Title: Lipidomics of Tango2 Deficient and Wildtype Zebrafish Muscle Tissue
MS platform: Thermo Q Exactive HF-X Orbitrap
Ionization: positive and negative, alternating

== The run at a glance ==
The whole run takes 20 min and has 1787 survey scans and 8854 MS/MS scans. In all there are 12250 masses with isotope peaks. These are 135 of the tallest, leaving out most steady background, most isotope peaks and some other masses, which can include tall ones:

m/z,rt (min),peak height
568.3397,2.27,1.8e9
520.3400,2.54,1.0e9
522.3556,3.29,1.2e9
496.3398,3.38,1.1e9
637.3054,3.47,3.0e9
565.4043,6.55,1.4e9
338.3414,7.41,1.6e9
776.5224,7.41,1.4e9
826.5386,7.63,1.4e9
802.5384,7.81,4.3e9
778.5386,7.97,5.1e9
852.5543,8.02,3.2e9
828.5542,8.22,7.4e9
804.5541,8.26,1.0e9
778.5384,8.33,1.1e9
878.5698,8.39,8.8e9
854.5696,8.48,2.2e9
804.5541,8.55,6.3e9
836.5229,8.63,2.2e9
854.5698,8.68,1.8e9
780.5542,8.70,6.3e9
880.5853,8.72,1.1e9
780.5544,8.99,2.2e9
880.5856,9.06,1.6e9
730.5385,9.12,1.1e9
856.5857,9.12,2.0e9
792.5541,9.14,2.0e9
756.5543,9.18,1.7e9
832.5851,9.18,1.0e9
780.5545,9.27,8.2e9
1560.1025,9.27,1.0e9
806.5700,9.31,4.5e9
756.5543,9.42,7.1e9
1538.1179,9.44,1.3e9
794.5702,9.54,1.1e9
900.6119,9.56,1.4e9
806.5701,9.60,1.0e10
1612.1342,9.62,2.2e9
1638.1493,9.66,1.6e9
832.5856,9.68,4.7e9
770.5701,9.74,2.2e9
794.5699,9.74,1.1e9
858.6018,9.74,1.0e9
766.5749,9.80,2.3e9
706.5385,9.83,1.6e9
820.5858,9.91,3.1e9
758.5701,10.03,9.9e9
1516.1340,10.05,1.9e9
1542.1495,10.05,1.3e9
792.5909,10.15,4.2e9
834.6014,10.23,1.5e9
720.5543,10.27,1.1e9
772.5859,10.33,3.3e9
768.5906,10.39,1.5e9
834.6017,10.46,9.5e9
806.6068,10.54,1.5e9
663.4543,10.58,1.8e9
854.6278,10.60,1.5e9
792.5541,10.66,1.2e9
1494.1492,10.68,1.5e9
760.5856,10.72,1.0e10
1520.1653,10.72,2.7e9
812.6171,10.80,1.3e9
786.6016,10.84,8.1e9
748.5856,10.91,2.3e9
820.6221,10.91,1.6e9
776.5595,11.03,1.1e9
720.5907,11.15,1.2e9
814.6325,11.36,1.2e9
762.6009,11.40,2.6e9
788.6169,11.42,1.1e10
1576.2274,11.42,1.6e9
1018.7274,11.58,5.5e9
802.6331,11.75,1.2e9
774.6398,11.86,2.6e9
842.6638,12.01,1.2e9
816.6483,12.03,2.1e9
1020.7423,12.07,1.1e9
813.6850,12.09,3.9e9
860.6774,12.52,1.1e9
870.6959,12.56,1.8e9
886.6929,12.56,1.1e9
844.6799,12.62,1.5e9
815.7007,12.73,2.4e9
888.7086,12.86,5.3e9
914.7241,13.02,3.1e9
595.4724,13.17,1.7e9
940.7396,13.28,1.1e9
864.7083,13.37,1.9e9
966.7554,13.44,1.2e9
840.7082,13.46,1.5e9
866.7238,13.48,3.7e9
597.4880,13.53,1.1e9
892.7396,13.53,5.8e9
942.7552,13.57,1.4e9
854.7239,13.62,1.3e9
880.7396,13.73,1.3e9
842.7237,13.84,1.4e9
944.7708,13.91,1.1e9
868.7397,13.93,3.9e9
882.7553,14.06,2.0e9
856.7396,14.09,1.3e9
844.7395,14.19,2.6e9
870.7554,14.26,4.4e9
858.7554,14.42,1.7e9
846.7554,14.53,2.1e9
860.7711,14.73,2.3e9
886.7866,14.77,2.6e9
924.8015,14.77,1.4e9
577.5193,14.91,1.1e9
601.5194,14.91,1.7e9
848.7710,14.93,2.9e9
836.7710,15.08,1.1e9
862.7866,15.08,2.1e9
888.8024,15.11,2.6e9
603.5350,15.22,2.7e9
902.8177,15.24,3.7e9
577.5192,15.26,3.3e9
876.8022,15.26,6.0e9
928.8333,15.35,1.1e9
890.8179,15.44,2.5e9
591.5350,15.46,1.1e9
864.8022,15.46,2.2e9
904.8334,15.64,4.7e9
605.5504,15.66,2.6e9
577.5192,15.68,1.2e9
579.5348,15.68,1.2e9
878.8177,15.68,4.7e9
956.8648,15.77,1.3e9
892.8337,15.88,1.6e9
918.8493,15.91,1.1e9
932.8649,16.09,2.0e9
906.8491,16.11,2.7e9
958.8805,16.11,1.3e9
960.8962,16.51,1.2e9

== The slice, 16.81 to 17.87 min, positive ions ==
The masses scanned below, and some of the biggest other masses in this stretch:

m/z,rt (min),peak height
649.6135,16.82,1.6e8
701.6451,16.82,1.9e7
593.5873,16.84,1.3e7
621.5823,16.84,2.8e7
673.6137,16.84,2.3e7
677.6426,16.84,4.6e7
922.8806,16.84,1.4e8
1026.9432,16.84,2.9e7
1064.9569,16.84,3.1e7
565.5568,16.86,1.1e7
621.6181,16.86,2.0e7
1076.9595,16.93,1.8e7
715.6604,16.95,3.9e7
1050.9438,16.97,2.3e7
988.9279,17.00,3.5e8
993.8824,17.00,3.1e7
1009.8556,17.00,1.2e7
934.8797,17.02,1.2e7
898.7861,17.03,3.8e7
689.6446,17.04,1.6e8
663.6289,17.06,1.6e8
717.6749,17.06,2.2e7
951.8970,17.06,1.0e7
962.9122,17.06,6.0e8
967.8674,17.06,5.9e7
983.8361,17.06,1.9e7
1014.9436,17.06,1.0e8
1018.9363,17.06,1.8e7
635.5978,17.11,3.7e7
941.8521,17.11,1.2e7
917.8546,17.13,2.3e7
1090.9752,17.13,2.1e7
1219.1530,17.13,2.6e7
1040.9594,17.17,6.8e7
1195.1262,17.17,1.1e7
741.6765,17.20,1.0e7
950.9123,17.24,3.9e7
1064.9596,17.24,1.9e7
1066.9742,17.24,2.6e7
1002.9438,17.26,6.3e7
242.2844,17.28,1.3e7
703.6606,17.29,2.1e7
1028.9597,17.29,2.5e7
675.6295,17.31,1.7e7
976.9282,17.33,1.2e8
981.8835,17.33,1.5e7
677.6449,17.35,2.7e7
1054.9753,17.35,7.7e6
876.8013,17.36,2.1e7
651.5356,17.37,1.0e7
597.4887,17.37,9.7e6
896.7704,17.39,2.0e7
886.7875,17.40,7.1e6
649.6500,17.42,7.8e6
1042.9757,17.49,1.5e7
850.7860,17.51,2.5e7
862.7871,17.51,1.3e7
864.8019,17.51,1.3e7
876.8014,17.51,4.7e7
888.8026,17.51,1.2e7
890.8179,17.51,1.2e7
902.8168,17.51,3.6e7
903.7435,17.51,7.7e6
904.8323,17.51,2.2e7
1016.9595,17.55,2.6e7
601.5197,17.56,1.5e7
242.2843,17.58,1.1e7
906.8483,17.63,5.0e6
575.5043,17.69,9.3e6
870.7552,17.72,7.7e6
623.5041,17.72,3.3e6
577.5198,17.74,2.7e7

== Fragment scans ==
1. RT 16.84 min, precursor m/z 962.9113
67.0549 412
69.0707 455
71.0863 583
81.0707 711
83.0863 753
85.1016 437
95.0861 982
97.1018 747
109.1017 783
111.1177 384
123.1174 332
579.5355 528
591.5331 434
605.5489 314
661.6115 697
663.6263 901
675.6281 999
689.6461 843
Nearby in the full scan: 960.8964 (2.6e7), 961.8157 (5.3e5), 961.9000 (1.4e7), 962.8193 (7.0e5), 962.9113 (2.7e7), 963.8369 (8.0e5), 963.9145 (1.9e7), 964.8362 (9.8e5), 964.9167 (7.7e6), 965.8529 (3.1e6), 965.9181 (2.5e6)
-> Ion formula C61H120NO6+; adduct and structure open. Estimated probability 0.99. Class: Glycerolipids.
Annotated peaks:
  689.6461 C45H85O4+
  579.5355 C37H71O4+
  123.1174 C9H15+
  111.1177 C8H15+
  109.1017 C8H13+
  97.1018 C7H13+
  95.0861 C7H11+
  85.1016 C6H13+
  83.0863 C6H11+
  81.0707 C6H9+
  71.0863 C5H11+
  69.0707 C5H9+
  67.0549 C5H7+

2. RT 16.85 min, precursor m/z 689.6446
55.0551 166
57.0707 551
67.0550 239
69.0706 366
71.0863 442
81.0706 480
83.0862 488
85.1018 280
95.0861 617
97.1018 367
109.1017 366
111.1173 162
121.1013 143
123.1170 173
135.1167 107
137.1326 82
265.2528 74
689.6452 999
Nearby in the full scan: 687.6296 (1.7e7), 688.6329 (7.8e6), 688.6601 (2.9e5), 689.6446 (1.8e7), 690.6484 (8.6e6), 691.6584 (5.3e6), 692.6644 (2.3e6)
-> Appears at about the same time as scan 1, which has this ion among its fragments, so it may be a piece formed before the scan. Without that clue: Ion formula probably C45H85O4+. Estimated probability 0.86.
Annotated peaks:
  689.6452 C45H85O4+ (precursor)
  137.1326 C10H17+
  135.1167 C10H15+
  123.1170 C9H15+
  121.1013 C9H13+
  111.1173 C8H15+
  109.1017 C8H13+
  97.1018 C7H13+
  95.0861 C7H11+
  85.1018 C6H13+
  83.0862 C6H11+
  81.0706 C6H9+
  71.0863 C5H11+
  69.0706 C5H9+
  67.0550 C5H7+
  57.0707 C4H9+
  55.0551 C4H7+

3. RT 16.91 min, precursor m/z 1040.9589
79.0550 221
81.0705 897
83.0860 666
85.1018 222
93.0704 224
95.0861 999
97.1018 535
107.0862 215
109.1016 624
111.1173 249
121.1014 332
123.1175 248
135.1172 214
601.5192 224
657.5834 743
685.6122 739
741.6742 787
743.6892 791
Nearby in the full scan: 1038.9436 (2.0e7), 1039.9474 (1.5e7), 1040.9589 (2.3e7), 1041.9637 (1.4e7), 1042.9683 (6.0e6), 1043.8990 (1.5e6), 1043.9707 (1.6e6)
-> Ion formula probably C67H126NO6+.
Annotated peaks:
  657.5834 C43H77O4+
  135.1172 C10H15+
  123.1175 C9H15+
  121.1014 C9H13+
  111.1173 C8H15+
  109.1016 C8H13+
  107.0862 C8H11+
  97.1018 C7H13+
  95.0861 C7H11+
  93.0704 C7H9+
  85.1018 C6H13+
  83.0860 C6H11+
  81.0705 C6H9+
  79.0550 C6H7+

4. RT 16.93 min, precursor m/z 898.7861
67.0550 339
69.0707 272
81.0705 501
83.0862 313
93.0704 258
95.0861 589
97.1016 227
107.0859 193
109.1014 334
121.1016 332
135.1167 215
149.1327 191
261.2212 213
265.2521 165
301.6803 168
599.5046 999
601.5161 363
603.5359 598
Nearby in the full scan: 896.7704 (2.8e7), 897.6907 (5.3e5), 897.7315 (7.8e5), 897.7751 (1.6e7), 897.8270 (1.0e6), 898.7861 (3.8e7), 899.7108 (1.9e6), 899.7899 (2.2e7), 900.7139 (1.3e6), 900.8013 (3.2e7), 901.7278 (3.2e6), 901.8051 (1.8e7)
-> [M+NH4]+ of TG 54:5, C57H100O6 (rule-based lipid annotation). Sum composition; the individual chains are not resolved.
Annotated peaks:
  603.5359 C39H71O4+
  599.5046 C39H67O4+
  149.1327 C11H17+
  135.1167 C10H15+
  121.1016 C9H13+
  109.1014 C8H13+
  107.0859 C8H11+
  97.1016 C7H13+
  95.0861 C7H11+
  93.0704 C7H9+
  83.0862 C6H11+
  81.0705 C6H9+
  69.0707 C5H9+
  67.0550 C5H7+

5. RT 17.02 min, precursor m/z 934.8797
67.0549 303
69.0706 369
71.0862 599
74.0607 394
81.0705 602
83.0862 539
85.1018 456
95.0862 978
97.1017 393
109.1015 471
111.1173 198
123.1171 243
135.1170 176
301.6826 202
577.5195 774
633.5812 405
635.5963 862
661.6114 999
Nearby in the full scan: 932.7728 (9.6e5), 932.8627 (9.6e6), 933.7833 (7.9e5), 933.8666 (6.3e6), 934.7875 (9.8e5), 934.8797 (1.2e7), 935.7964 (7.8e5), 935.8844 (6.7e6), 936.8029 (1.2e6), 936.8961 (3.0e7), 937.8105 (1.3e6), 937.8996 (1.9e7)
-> Ion formula C59H116NO6+; adduct and structure open. Estimated probability 0.97. Class: Glycerolipids.
Annotated peaks:
  577.5195 C37H69O4+
  135.1170 C10H15+
  123.1171 C9H15+
  111.1173 C8H15+
  109.1015 C8H13+
  97.1017 C7H13+
  95.0862 C7H11+
  85.1018 C6H13+
  83.0862 C6H11+
  81.0705 C6H9+
  71.0862 C5H11+
  69.0706 C5H9+
  67.0549 C5H7+

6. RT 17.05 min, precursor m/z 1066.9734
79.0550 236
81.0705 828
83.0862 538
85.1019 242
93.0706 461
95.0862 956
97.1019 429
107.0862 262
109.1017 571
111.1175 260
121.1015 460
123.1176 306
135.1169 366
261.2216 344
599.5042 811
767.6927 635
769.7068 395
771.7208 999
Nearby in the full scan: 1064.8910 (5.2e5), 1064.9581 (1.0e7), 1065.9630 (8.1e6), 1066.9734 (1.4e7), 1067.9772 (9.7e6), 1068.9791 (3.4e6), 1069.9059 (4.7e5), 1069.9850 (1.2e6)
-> Ion formula C69H128NO6+; adduct and structure open. Estimated probability 0.99.
Annotated peaks:
  767.6927 C51H91O4+
  599.5042 C39H67O4+
  261.2216 C18H29O+
  135.1169 C10H15+
  123.1176 C9H15+
  121.1015 C9H13+
  111.1175 C8H15+
  109.1017 C8H13+
  107.0862 C8H11+
  97.1019 C7H13+
  95.0862 C7H11+
  93.0706 C7H9+
  85.1019 C6H13+
  83.0862 C6H11+
  81.0705 C6H9+
  79.0550 C6H7+

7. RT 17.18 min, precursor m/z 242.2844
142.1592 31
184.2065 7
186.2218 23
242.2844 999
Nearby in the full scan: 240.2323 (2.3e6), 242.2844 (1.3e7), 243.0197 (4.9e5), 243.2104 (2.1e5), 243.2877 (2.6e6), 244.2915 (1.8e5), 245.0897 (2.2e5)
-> [M]+ of C16H36N; probably Tetrabutylammonium, CCCC[N+](CCCC)(CCCC)CCCC or a near isomer. Estimated probability 0.88.
Annotated peaks:
  242.2844 C16H36N+ (precursor)
  186.2218 C12H28N+ loss of C4H8
  184.2065 C12H26N+ loss of C4H10
  142.1592 C9H20N+
Candidates for C16H36N [M]+, with the chance of each:
  Tetrabutylammonium, CCCC[N+](CCCC)(CCCC)CCCC, p=48%
  something else, p=52%

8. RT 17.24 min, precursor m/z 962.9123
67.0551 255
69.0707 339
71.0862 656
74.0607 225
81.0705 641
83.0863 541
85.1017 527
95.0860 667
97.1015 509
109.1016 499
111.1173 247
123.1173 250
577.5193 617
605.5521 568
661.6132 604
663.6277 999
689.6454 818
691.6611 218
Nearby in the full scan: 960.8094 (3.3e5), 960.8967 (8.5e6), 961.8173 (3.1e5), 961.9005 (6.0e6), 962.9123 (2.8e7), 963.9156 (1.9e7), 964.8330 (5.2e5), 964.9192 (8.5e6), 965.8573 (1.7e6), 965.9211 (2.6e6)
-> Ion formula C61H120NO6+; adduct and structure open. Estimated probability 0.99.
Annotated peaks:
  691.6611 C45H87O4+
  689.6454 C45H85O4+
  605.5521 C39H73O4+
  123.1173 C9H15+
  111.1173 C8H15+
  109.1016 C8H13+
  97.1015 C7H13+
  95.0860 C7H11+
  85.1017 C6H13+
  83.0863 C6H11+
  81.0705 C6H9+
  71.0862 C5H11+
  69.0707 C5H9+
  67.0551 C5H7+

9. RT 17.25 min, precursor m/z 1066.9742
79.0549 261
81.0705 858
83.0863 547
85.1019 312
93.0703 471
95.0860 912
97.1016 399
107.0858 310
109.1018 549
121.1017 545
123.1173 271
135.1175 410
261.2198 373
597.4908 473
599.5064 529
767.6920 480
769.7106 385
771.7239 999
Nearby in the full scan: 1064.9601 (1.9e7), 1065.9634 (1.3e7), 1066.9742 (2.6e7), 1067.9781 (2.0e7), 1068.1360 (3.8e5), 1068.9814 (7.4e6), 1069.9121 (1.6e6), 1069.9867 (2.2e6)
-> Ion formula C69H128NO6+; adduct and structure open. Estimated probability 0.99.
Annotated peaks:
  771.7239 C51H95O4+
  769.7106 C51H93O4+
  767.6920 C51H91O4+
  599.5064 C39H67O4+
  597.4908 C39H65O4+
  135.1175 C10H15+
  123.1173 C9H15+
  121.1017 C9H13+
  109.1018 C8H13+
  107.0858 C8H11+
  97.1016 C7H13+
  95.0860 C7H11+
  93.0703 C7H9+
  85.1019 C6H13+
  83.0863 C6H11+
  81.0705 C6H9+
  79.0549 C6H7+

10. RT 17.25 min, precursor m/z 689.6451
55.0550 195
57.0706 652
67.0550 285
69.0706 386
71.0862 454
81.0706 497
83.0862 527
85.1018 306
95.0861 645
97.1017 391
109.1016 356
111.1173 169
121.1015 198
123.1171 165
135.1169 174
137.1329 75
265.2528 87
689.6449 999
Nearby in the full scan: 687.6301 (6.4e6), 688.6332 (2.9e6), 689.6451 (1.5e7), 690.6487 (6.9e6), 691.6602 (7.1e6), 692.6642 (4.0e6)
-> This mass peaks at the same time as that of scan 1, whose fragments include this mass, so it may be a piece formed before the scan. From this scan alone: Ion formula probably C45H85O4+. Estimated probability 0.86.
Annotated peaks:
  689.6449 C45H85O4+ (precursor)
  265.2528 C18H33O+
  137.1329 C10H17+
  135.1169 C10H15+
  123.1171 C9H15+
  121.1015 C9H13+
  111.1173 C8H15+
  109.1016 C8H13+
  97.1017 C7H13+
  95.0861 C7H11+
  85.1018 C6H13+
  83.0862 C6H11+
  81.0706 C6H9+
  71.0862 C5H11+
  69.0706 C5H9+
  67.0550 C5H7+
  57.0706 C4H9+
  55.0550 C4H7+

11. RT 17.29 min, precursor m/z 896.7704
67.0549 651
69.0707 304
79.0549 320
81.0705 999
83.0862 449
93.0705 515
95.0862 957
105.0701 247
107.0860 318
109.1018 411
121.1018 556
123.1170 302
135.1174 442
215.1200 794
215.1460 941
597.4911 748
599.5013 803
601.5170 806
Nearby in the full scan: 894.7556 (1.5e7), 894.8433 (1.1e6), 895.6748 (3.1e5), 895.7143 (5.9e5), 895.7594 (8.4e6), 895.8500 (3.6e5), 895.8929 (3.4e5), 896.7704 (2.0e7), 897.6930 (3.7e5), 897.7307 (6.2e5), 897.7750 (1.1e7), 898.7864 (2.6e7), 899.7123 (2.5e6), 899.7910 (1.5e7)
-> Ion C57H102NO6+, likely [M+NH4]+ of C57H98O6; structure open. Estimated probability 0.96.
Annotated peaks:
  597.4911 C39H65O4+
  135.1174 C10H15+
  123.1170 C9H15+
  121.1018 C9H13+
  109.1018 C8H13+
  107.0860 C8H11+
  105.0701 C8H9+
  95.0862 C7H11+
  93.0705 C7H9+
  83.0862 C6H11+
  81.0705 C6H9+
  79.0549 C6H7+
  69.0707 C5H9+
  67.0549 C5H7+

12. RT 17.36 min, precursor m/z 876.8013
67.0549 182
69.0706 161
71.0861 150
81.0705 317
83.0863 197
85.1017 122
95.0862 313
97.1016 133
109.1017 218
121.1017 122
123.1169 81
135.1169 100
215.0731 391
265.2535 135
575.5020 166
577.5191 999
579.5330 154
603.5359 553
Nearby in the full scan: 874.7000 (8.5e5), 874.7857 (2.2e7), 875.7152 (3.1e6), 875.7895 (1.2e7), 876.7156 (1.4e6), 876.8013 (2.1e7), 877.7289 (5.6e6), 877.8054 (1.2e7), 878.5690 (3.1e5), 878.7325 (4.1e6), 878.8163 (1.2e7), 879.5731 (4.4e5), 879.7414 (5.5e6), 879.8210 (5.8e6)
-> Ion formula C55H106NO6+; adduct and structure open. Estimated probability 0.98.
Annotated peaks:
  603.5359 C39H71O4+
  265.2535 C18H33O+
  135.1169 C10H15+
  123.1169 C9H15+
  121.1017 C9H13+
  109.1017 C8H13+
  97.1016 C7H13+
  95.0862 C7H11+
  85.1017 C6H13+
  83.0863 C6H11+
  81.0705 C6H9+
  71.0861 C5H11+
  69.0706 C5H9+
  67.0549 C5H7+

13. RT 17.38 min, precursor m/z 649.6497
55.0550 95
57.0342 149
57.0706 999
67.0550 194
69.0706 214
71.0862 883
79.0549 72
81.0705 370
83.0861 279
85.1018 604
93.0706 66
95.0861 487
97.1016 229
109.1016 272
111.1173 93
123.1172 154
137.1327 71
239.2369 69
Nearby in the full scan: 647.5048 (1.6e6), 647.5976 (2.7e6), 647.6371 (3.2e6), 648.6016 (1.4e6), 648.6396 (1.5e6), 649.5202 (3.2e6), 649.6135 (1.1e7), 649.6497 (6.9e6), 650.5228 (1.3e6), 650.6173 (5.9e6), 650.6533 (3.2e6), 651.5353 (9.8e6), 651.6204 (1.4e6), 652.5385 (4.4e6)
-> Tentative formulas, best first: C43H85O3+, score 0.93. If right, neutral C43H84O3, [M+H]+. Assuming C43H85O3+: fragment formulas: 137.1327 C10H17+, 123.1172 C9H15+, 111.1173 C8H15+, 109.1016 C8H13+, 97.1016 C7H13+, 95.0861 C7H11+, 93.0706 C7H9+, 85.1018 C6H13+, 83.0861 C6H11+, 81.0705 C6H9+, 79.0549 C6H7+, 71.0862 C5H11+, 69.0706 C5H9+, 67.0550 C5H7+, 57.0706 C4H9+, 57.0342 C3H5O+, 55.0550 C4H7+. The spectrum may be mixed.

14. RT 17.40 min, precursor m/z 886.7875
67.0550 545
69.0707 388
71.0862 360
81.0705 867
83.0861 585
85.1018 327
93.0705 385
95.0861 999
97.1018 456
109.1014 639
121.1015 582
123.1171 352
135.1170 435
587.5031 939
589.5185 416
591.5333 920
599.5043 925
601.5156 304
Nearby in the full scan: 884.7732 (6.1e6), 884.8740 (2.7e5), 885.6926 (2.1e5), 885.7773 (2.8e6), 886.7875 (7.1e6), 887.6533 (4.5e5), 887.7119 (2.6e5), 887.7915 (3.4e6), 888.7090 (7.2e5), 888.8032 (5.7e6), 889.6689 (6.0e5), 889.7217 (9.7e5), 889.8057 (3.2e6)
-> triacylglycerol; TG 53:4; C56H100O6; [M+NH4]+.
Annotated peaks:
  599.5043 C39H67O4+
  135.1170 C10H15+
  123.1171 C9H15+
  121.1015 C9H13+
  109.1014 C8H13+
  97.1018 C7H13+
  95.0861 C7H11+
  93.0705 C7H9+
  85.1018 C6H13+
  83.0861 C6H11+
  81.0705 C6H9+
  71.0862 C5H11+
  69.0707 C5H9+
  67.0550 C5H7+

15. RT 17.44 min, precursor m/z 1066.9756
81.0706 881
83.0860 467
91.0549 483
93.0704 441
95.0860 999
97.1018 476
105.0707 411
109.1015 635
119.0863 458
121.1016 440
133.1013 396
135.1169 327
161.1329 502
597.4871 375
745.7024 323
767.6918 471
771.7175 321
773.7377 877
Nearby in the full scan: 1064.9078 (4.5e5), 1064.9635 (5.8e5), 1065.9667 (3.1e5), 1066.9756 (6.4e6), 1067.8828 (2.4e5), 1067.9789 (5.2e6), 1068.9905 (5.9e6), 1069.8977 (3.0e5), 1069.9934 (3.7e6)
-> Ion C69H128NO6+, likely [M+NH4]+ of C69H124O6; structure open. Estimated probability 0.95.
Annotated peaks:
  767.6918 C51H91O4+
  161.1329 C12H17+
  135.1169 C10H15+
  133.1013 C10H13+
  121.1016 C9H13+
  119.0863 C9H11+
  109.1015 C8H13+
  105.0707 C8H9+
  97.1018 C7H13+
  95.0860 C7H11+
  93.0704 C7H9+
  91.0549 C7H7+
  83.0860 C6H11+
  81.0706 C6H9+

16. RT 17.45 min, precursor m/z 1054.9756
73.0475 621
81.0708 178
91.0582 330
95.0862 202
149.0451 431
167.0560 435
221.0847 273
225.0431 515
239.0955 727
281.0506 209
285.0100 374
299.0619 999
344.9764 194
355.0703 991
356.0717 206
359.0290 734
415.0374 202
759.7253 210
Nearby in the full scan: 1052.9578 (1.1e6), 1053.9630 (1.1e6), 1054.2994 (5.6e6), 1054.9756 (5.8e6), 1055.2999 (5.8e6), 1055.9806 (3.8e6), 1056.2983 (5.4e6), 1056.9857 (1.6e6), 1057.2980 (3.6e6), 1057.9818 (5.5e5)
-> Small ions: 149.0451 C5H9O5+, 95.0862 C7H11+, 81.0708 C6H9+. The spectrum may be mixed.

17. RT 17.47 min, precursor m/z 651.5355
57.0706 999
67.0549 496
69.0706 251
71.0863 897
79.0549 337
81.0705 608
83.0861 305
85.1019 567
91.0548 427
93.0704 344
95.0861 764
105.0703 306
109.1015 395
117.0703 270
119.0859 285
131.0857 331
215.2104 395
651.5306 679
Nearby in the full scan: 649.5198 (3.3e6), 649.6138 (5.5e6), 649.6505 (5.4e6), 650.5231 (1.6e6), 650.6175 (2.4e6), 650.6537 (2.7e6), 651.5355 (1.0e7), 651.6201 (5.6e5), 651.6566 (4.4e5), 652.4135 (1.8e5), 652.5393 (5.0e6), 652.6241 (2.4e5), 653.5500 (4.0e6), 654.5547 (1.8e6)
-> Tentative formulas, best first: C43H71O4+, score 0.86. Assuming C43H71O4+: fragment formulas: 131.0857 C10H11+, 119.0859 C9H11+, 117.0703 C9H9+, 109.1015 C8H13+, 105.0703 C8H9+, 95.0861 C7H11+, 93.0704 C7H9+, 91.0548 C7H7+, 85.1019 C6H13+, 83.0861 C6H11+, 81.0705 C6H9+, 79.0549 C6H7+, 71.0863 C5H11+, 69.0706 C5H9+, 67.0549 C5H7+, 57.0706 C4H9+.

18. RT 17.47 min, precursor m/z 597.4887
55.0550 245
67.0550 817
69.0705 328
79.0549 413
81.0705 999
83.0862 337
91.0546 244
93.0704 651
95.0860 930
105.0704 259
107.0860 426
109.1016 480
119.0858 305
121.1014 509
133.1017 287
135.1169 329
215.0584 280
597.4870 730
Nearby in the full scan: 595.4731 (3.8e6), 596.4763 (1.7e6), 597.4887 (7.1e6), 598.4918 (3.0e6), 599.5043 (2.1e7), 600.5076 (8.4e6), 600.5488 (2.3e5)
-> Ion formula probably C39H65O4+.
Annotated peaks:
  597.4870 C39H65O4+ (precursor)
  135.1169 C10H15+
  133.1017 C10H13+
  121.1014 C9H13+
  119.0858 C9H11+
  109.1016 C8H13+
  107.0860 C8H11+
  105.0704 C8H9+
  95.0860 C7H11+
  93.0704 C7H9+
  91.0546 C7H7+
  83.0862 C6H11+
  81.0705 C6H9+
  79.0549 C6H7+
  69.0705 C5H9+
  67.0550 C5H7+
  55.0550 C4H7+

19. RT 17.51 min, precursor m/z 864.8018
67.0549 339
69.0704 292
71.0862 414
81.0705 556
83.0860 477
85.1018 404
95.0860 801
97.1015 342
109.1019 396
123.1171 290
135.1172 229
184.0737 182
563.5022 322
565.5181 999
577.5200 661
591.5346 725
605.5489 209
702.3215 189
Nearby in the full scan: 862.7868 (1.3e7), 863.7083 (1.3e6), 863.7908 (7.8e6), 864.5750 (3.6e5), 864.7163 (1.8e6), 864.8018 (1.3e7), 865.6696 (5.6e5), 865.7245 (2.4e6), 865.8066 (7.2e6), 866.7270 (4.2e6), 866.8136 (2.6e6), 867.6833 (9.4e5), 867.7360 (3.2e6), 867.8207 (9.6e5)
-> Level 3: TG 51:1 | C54H102O6 | [M+NH4]+.
Annotated peaks:
  577.5200 C37H69O4+
  135.1172 C10H15+
  123.1171 C9H15+
  109.1019 C8H13+
  97.1015 C7H13+
  95.0860 C7H11+
  85.1018 C6H13+
  83.0860 C6H11+
  81.0705 C6H9+
  71.0862 C5H11+
  69.0704 C5H9+
  67.0549 C5H7+

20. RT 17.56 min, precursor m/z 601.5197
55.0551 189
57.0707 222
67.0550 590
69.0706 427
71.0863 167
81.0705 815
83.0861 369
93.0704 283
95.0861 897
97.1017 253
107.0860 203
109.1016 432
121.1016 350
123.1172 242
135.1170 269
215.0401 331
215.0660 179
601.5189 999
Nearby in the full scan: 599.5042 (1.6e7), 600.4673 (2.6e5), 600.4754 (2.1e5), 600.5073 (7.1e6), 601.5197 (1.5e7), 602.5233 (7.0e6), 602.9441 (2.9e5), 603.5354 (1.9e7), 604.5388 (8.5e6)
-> Ion C39H69O4+, likely [M+H-H2O]+ of C39H70O5; structure open. Estimated probability 0.89. Class: Glycerolipids.
Annotated peaks:
  601.5189 C39H69O4+ (precursor)
  135.1170 C10H15+
  123.1172 C9H15+
  121.1016 C9H13+
  109.1016 C8H13+
  107.0860 C8H11+
  97.1017 C7H13+
  95.0861 C7H11+
  93.0704 C7H9+
  83.0861 C6H11+
  81.0705 C6H9+
  71.0863 C5H11+
  69.0706 C5H9+
  67.0550 C5H7+
  57.0707 C4H9+
  55.0551 C4H7+

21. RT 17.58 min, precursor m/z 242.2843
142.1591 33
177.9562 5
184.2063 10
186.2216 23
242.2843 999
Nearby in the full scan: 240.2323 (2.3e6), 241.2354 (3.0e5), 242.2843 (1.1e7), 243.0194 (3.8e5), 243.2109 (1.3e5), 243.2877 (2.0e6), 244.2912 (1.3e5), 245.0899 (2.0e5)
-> [M]+ of C16H36N; probably Tetrabutylammonium, CCCC[N+](CCCC)(CCCC)CCCC or a near isomer. Estimated probability 0.88.
Annotated peaks:
  242.2843 C16H36N+ (precursor)
  186.2216 C12H28N+ loss of C4H8
  184.2063 C12H26N+ loss of C4H10
  142.1591 C9H20N+
Candidates for C16H36N [M]+, with the chance of each:
  Tetrabutylammonium, CCCC[N+](CCCC)(CCCC)CCCC, p=48%
  something else, p=52%

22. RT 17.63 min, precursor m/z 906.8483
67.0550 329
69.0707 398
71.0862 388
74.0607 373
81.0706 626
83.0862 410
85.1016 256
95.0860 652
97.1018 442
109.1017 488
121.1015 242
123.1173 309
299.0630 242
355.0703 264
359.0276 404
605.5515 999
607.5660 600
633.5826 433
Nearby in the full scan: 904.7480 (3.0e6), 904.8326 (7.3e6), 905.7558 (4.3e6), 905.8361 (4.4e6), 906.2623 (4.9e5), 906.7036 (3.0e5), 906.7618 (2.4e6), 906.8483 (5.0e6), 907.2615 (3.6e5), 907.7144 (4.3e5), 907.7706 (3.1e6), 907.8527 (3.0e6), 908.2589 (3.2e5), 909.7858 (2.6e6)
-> Ion formula C57H112NO6+; adduct and structure open. Estimated probability 1.00. Class: Glycerolipids.
Annotated peaks:
  633.5826 C41H77O4+
  605.5515 C39H73O4+
  123.1173 C9H15+
  121.1015 C9H13+
  109.1017 C8H13+
  97.1018 C7H13+
  95.0860 C7H11+
  85.1016 C6H13+
  83.0862 C6H11+
  81.0706 C6H9+
  71.0862 C5H11+
  69.0707 C5H9+
  67.0550 C5H7+

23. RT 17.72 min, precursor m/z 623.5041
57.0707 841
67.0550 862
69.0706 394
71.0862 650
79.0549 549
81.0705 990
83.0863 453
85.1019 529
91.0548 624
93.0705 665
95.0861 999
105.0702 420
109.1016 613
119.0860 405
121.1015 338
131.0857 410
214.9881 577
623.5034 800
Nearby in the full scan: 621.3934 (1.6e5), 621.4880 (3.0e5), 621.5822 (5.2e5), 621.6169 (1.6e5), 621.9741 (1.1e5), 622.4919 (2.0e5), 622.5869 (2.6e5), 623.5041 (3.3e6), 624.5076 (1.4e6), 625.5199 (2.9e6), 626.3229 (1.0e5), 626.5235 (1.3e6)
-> Ion formula probably C41H67O4+.
Annotated peaks:
  623.5034 C41H67O4+ (precursor)
  131.0857 C10H11+
  121.1015 C9H13+
  119.0860 C9H11+
  109.1016 C8H13+
  105.0702 C8H9+
  95.0861 C7H11+
  93.0705 C7H9+
  91.0548 C7H7+
  85.1019 C6H13+
  83.0863 C6H11+
  81.0705 C6H9+
  79.0549 C6H7+
  71.0862 C5H11+
  69.0706 C5H9+
  67.0550 C5H7+
  57.0707 C4H9+

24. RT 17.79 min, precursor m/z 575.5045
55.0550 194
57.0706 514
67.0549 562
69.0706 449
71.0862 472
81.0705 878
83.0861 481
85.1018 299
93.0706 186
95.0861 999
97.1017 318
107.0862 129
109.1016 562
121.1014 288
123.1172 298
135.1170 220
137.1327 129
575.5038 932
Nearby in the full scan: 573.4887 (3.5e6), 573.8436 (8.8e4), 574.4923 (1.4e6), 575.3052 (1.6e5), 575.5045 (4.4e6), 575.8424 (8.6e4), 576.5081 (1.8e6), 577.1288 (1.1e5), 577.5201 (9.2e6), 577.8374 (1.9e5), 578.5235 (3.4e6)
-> Ion formula C37H67O4+; adduct and structure open. Estimated probability 1.00. Class: Glycerolipids.
Annotated peaks:
  575.5038 C37H67O4+ (precursor)
  137.1327 C10H17+
  135.1170 C10H15+
  123.1172 C9H15+
  121.1014 C9H13+
  109.1016 C8H13+
  107.0862 C8H11+
  97.1017 C7H13+
  95.0861 C7H11+
  93.0706 C7H9+
  85.1018 C6H13+
  83.0861 C6H11+
  81.0705 C6H9+
  71.0862 C5H11+
  69.0706 C5H9+
  67.0549 C5H7+
  57.0706 C4H9+
  55.0550 C4H7+

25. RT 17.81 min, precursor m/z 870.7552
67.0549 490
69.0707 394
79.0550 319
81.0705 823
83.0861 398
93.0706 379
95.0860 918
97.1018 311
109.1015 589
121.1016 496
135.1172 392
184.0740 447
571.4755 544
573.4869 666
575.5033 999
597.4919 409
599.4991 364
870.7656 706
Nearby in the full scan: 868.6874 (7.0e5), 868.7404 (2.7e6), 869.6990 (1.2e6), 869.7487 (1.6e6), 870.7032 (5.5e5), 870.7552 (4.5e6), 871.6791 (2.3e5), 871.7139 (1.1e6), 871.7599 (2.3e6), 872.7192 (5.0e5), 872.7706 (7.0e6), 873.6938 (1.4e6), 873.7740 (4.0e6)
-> [M+NH4]+ of TG 52:5, C55H96O6 (rule-based lipid annotation).
Annotated peaks:
  870.7656 C55H100NO6+ (precursor)
  597.4919 C39H65O4+
  571.4755 C37H63O4+
  135.1172 C10H15+
  121.1016 C9H13+
  109.1015 C8H13+
  97.1018 C7H13+
  95.0860 C7H11+
  93.0706 C7H9+
  83.0861 C6H11+
  81.0705 C6H9+
  79.0550 C6H7+
  69.0707 C5H9+
  67.0549 C5H7+

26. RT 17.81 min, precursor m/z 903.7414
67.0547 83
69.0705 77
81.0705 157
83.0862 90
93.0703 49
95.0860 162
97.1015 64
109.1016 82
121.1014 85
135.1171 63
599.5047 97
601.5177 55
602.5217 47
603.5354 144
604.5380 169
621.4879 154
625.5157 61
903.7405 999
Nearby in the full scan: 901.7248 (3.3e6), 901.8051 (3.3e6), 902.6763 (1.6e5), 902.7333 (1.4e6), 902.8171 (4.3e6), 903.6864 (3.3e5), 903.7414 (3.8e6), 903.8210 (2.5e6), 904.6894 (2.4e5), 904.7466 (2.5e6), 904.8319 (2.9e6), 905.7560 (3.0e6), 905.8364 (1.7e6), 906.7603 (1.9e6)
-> Ion formula probably C57H100NaO6+. Estimated probability 0.75.
Annotated peaks:
  903.7405 C57H100NaO6+ (precursor)
  621.4879 C39H66NaO4+
  601.5177 C37H70NaO4+
  135.1171 C10H15+
  121.1014 C9H13+
  109.1016 C8H13+
  97.1015 C7H13+
  95.0860 C7H11+
  93.0703 C7H9+
  83.0862 C6H11+
  81.0705 C6H9+
  69.0705 C5H9+
  67.0547 C5H7+

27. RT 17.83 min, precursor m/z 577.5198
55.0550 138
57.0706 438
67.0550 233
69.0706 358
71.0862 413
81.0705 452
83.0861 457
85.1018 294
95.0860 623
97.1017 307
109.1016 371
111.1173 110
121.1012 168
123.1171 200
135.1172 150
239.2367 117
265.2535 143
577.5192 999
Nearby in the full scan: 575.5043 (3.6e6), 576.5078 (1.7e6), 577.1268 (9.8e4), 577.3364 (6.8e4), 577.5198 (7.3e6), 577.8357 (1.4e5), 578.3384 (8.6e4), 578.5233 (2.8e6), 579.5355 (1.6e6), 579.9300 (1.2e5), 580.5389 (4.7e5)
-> Ion formula C37H69O4+; adduct and structure open. Estimated probability 1.00. Class: Glycerolipids.
Annotated peaks:
  577.5192 C37H69O4+ (precursor)
  265.2535 C18H33O+
  135.1172 C10H15+
  123.1171 C9H15+
  121.1012 C9H13+
  111.1173 C8H15+
  109.1016 C8H13+
  97.1017 C7H13+
  95.0860 C7H11+
  85.1018 C6H13+
  83.0861 C6H11+
  81.0705 C6H9+
  71.0862 C5H11+
  69.0706 C5H9+
  67.0550 C5H7+
  57.0706 C4H9+
  55.0550 C4H7+

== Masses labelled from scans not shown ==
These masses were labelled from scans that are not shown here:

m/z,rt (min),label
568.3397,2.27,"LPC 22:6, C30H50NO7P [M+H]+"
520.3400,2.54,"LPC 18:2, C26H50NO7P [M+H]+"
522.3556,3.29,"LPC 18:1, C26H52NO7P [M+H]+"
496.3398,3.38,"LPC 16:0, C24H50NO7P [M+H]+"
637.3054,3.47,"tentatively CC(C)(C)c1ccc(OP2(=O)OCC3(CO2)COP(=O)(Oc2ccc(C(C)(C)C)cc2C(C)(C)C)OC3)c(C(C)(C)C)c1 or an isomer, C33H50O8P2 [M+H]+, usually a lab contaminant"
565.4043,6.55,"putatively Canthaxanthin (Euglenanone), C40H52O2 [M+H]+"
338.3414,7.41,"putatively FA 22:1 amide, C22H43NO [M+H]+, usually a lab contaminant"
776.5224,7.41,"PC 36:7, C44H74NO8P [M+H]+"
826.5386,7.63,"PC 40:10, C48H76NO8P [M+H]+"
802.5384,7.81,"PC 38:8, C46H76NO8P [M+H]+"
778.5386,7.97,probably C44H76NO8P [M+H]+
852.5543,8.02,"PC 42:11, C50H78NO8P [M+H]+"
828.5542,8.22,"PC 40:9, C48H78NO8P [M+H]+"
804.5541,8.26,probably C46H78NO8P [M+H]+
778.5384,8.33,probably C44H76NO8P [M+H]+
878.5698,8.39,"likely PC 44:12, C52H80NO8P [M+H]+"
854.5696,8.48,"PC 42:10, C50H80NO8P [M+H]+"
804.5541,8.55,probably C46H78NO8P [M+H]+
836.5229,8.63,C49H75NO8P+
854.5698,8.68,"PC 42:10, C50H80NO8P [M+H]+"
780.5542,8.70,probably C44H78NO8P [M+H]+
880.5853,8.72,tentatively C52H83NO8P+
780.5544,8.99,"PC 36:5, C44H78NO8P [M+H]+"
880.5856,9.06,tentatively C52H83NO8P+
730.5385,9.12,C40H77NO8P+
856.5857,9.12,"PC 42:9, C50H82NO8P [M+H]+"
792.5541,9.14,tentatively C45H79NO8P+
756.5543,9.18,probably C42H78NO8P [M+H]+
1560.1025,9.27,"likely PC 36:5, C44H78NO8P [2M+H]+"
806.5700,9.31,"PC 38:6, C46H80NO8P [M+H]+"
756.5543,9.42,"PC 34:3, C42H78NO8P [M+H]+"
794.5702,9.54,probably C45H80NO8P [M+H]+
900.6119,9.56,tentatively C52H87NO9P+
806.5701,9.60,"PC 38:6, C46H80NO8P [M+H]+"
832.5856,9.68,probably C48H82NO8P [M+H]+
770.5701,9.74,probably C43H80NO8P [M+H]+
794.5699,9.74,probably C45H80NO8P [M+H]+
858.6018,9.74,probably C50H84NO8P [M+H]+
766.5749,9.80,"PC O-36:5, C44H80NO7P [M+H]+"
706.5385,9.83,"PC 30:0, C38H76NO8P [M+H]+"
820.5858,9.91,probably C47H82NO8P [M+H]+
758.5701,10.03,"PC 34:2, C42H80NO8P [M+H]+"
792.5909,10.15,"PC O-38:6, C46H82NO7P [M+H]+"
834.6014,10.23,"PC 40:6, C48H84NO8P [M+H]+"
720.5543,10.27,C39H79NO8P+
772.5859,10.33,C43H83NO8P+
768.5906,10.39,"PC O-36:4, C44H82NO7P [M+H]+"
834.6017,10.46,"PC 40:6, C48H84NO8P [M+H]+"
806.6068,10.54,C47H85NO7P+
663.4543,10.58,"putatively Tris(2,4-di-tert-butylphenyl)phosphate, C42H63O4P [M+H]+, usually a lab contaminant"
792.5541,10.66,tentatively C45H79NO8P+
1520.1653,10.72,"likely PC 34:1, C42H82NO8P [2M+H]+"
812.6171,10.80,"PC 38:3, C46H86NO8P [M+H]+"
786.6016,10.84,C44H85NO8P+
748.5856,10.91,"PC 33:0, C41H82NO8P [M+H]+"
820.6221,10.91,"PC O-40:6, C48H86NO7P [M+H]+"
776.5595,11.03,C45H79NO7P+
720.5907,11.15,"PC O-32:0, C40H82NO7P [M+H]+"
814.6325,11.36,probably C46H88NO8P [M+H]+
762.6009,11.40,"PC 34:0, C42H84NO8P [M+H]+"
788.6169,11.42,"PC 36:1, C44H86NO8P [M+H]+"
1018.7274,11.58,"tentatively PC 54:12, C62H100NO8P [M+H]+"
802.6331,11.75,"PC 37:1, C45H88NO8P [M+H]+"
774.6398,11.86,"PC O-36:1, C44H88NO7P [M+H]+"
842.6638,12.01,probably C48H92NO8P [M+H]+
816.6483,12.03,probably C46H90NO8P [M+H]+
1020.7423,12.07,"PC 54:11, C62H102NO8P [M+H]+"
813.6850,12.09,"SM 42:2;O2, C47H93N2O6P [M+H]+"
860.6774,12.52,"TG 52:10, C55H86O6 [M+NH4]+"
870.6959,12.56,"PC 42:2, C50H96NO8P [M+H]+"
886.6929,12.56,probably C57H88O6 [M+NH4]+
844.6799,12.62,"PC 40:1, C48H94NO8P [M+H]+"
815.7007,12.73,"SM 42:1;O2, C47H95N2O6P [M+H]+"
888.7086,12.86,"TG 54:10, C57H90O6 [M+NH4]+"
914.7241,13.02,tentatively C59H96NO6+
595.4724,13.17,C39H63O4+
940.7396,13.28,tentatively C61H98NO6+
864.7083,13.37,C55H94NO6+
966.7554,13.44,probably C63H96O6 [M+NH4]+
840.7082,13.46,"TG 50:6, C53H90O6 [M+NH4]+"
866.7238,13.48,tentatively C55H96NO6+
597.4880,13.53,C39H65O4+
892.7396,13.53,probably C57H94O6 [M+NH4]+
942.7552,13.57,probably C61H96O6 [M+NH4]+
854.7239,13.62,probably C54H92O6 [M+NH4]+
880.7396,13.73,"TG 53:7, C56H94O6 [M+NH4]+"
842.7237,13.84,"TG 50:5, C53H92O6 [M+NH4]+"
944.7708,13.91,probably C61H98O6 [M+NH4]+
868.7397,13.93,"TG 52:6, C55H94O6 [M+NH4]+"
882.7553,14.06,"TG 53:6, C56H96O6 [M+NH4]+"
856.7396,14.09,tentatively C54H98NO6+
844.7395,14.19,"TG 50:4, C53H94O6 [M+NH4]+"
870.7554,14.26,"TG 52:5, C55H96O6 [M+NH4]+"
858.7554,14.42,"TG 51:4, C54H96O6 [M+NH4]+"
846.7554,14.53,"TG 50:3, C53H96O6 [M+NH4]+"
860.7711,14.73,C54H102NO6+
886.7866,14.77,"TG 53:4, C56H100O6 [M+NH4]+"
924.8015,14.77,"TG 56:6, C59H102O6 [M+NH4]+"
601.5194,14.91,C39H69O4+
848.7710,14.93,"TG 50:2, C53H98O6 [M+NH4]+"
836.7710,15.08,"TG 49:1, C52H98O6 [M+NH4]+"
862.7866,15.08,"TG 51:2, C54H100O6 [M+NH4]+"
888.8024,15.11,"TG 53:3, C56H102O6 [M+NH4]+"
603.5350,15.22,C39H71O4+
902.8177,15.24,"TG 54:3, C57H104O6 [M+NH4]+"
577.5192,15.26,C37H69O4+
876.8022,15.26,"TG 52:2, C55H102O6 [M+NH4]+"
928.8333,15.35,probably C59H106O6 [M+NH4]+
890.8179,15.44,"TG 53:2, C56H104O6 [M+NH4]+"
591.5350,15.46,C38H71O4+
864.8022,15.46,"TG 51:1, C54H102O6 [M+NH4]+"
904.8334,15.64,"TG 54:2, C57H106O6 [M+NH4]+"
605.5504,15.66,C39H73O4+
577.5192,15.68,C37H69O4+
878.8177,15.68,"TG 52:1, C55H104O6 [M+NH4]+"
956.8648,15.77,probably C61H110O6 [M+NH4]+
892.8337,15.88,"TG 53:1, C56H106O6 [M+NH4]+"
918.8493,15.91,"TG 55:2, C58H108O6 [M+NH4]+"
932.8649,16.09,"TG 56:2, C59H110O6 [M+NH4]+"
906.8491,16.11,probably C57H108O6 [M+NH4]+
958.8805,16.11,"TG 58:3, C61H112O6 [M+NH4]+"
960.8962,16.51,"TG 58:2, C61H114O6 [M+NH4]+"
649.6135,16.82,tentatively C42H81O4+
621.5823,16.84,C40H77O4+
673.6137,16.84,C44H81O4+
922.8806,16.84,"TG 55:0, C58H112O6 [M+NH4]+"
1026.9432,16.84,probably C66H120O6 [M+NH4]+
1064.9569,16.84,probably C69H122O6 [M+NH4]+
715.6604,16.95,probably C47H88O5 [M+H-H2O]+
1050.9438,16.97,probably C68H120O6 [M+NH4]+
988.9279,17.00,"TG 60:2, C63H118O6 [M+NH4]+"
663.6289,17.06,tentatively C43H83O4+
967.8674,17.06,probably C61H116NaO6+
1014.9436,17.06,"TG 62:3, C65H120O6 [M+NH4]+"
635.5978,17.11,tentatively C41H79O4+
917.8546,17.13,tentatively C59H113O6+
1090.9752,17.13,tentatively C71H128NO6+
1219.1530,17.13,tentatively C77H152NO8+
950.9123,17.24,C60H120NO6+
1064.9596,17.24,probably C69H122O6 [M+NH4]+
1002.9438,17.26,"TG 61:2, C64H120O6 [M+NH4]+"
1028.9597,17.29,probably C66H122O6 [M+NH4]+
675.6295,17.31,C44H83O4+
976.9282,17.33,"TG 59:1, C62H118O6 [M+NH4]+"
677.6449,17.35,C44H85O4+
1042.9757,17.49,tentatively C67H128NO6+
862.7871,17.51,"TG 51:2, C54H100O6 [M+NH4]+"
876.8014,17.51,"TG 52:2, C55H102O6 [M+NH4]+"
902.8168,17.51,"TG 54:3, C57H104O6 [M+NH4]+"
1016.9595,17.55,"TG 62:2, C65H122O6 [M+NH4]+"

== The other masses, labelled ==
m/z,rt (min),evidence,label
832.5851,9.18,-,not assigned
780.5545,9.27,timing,probably [M+H]+ of the molecule that gives 1560.1025 (likely PC 36:5)
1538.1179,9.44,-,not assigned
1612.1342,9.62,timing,probably [2M+H]+ of the molecule that gives 806.5701 (PC 38:6)
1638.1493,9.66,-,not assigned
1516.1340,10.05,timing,probably [2M+H]+ of the molecule that gives 758.5701 (PC 34:2)
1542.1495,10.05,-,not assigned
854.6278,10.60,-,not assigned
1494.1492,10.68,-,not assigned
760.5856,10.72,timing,probably [M+H]+ of the molecule that gives 1520.1653 (likely PC 34:1)
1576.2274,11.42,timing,probably [2M+H]+ of the molecule that gives 788.6169 (PC 36:1)
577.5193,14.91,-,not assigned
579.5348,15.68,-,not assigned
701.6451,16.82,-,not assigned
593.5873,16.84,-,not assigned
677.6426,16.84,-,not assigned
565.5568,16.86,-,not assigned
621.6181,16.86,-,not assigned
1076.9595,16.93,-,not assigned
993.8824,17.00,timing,probably [M+Na]+ of the molecule that gives 988.9279 (TG 60:2)
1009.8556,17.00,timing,probably [M+K]+ of the molecule that gives 988.9279 (TG 60:2)
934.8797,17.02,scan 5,C59H116NO6+
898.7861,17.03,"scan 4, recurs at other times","TG 54:5, C57H100O6 [M+NH4]+ (perhaps background, or a peak's tail)"
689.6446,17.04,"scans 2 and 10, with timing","C45H85O4+, probably an in-source fragment of the molecule that gives 962.9122 (C61H120NO6+)"
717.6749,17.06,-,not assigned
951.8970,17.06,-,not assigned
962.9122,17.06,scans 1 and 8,C61H120NO6+
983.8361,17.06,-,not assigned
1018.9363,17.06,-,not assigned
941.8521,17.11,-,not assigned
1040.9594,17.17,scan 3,tentatively C67H126NO6+
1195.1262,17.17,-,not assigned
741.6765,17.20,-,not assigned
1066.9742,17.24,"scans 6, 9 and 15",probably C69H124O6 [M+NH4]+
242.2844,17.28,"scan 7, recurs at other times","likely Tetrabutylammonium or an isomer, C16H36N [M]+, usually a lab contaminant (perhaps background, or a peak's tail)"
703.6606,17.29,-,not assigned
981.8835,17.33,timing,probably [M+Na]+ of the molecule that gives 976.9282 (TG 59:1)
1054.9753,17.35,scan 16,not assigned
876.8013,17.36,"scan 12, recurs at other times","C55H106NO6+ (perhaps background, or a peak's tail)"
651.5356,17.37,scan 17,not assigned
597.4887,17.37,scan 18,tentatively C39H65O4+
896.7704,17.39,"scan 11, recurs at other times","probably C57H98O6 [M+NH4]+ (perhaps background, or a peak's tail)"
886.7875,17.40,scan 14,"TG 53:4, C56H100O6 [M+NH4]+"
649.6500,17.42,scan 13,not assigned
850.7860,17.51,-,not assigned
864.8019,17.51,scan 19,"TG 51:1, C54H102O6 [M+NH4]+"
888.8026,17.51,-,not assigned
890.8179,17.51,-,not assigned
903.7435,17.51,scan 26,tentatively C57H100NaO6+
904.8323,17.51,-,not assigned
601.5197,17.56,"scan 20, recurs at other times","probably C39H70O5 [M+H-H2O]+ (perhaps background, or a peak's tail)"
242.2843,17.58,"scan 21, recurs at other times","likely Tetrabutylammonium or an isomer, C16H36N [M]+, usually a lab contaminant (perhaps background, or a peak's tail)"
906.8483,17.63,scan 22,C57H112NO6+
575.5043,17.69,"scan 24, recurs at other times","C37H67O4+ (perhaps background, or a peak's tail)"
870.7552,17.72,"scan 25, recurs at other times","TG 52:5, C55H96O6 [M+NH4]+ (perhaps background, or a peak's tail)"
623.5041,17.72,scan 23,tentatively C41H67O4+
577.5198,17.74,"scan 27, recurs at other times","C37H69O4+ (perhaps background, or a peak's tail)"

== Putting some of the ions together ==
- At 9.27 min, 2 masses probably come from one molecule, likely PC 36:5 (C44H78NO8P): 1560.1025 [2M+H]+ and 780.5545 [M+H]+.
- At 9.60 min, 2 masses probably come from one molecule, PC 38:6 (C46H80NO8P): 806.5701 [M+H]+ and 1612.1342 [2M+H]+.
- At 10.03 min, 2 masses probably come from one molecule, PC 34:2 (C42H80NO8P): 758.5701 [M+H]+ and 1516.1340 [2M+H]+.
- At 10.72 min, 2 masses probably come from one molecule, likely PC 34:1 (C42H82NO8P): 1520.1653 [2M+H]+ and 760.5856 [M+H]+.
- At 11.42 min, 2 masses probably come from one molecule, PC 36:1 (C44H86NO8P): 788.6169 [M+H]+ and 1576.2274 [2M+H]+.
- At 17.00 min, 3 masses probably come from one molecule, TG 60:2 (C63H118O6): 988.9279 [M+NH4]+, 993.8824 [M+Na]+ and 1009.8556 [M+K]+.
- At 17.33 min, 2 masses probably come from one molecule, TG 59:1 (C62H118O6): 976.9282 [M+NH4]+ and 981.8835 [M+Na]+.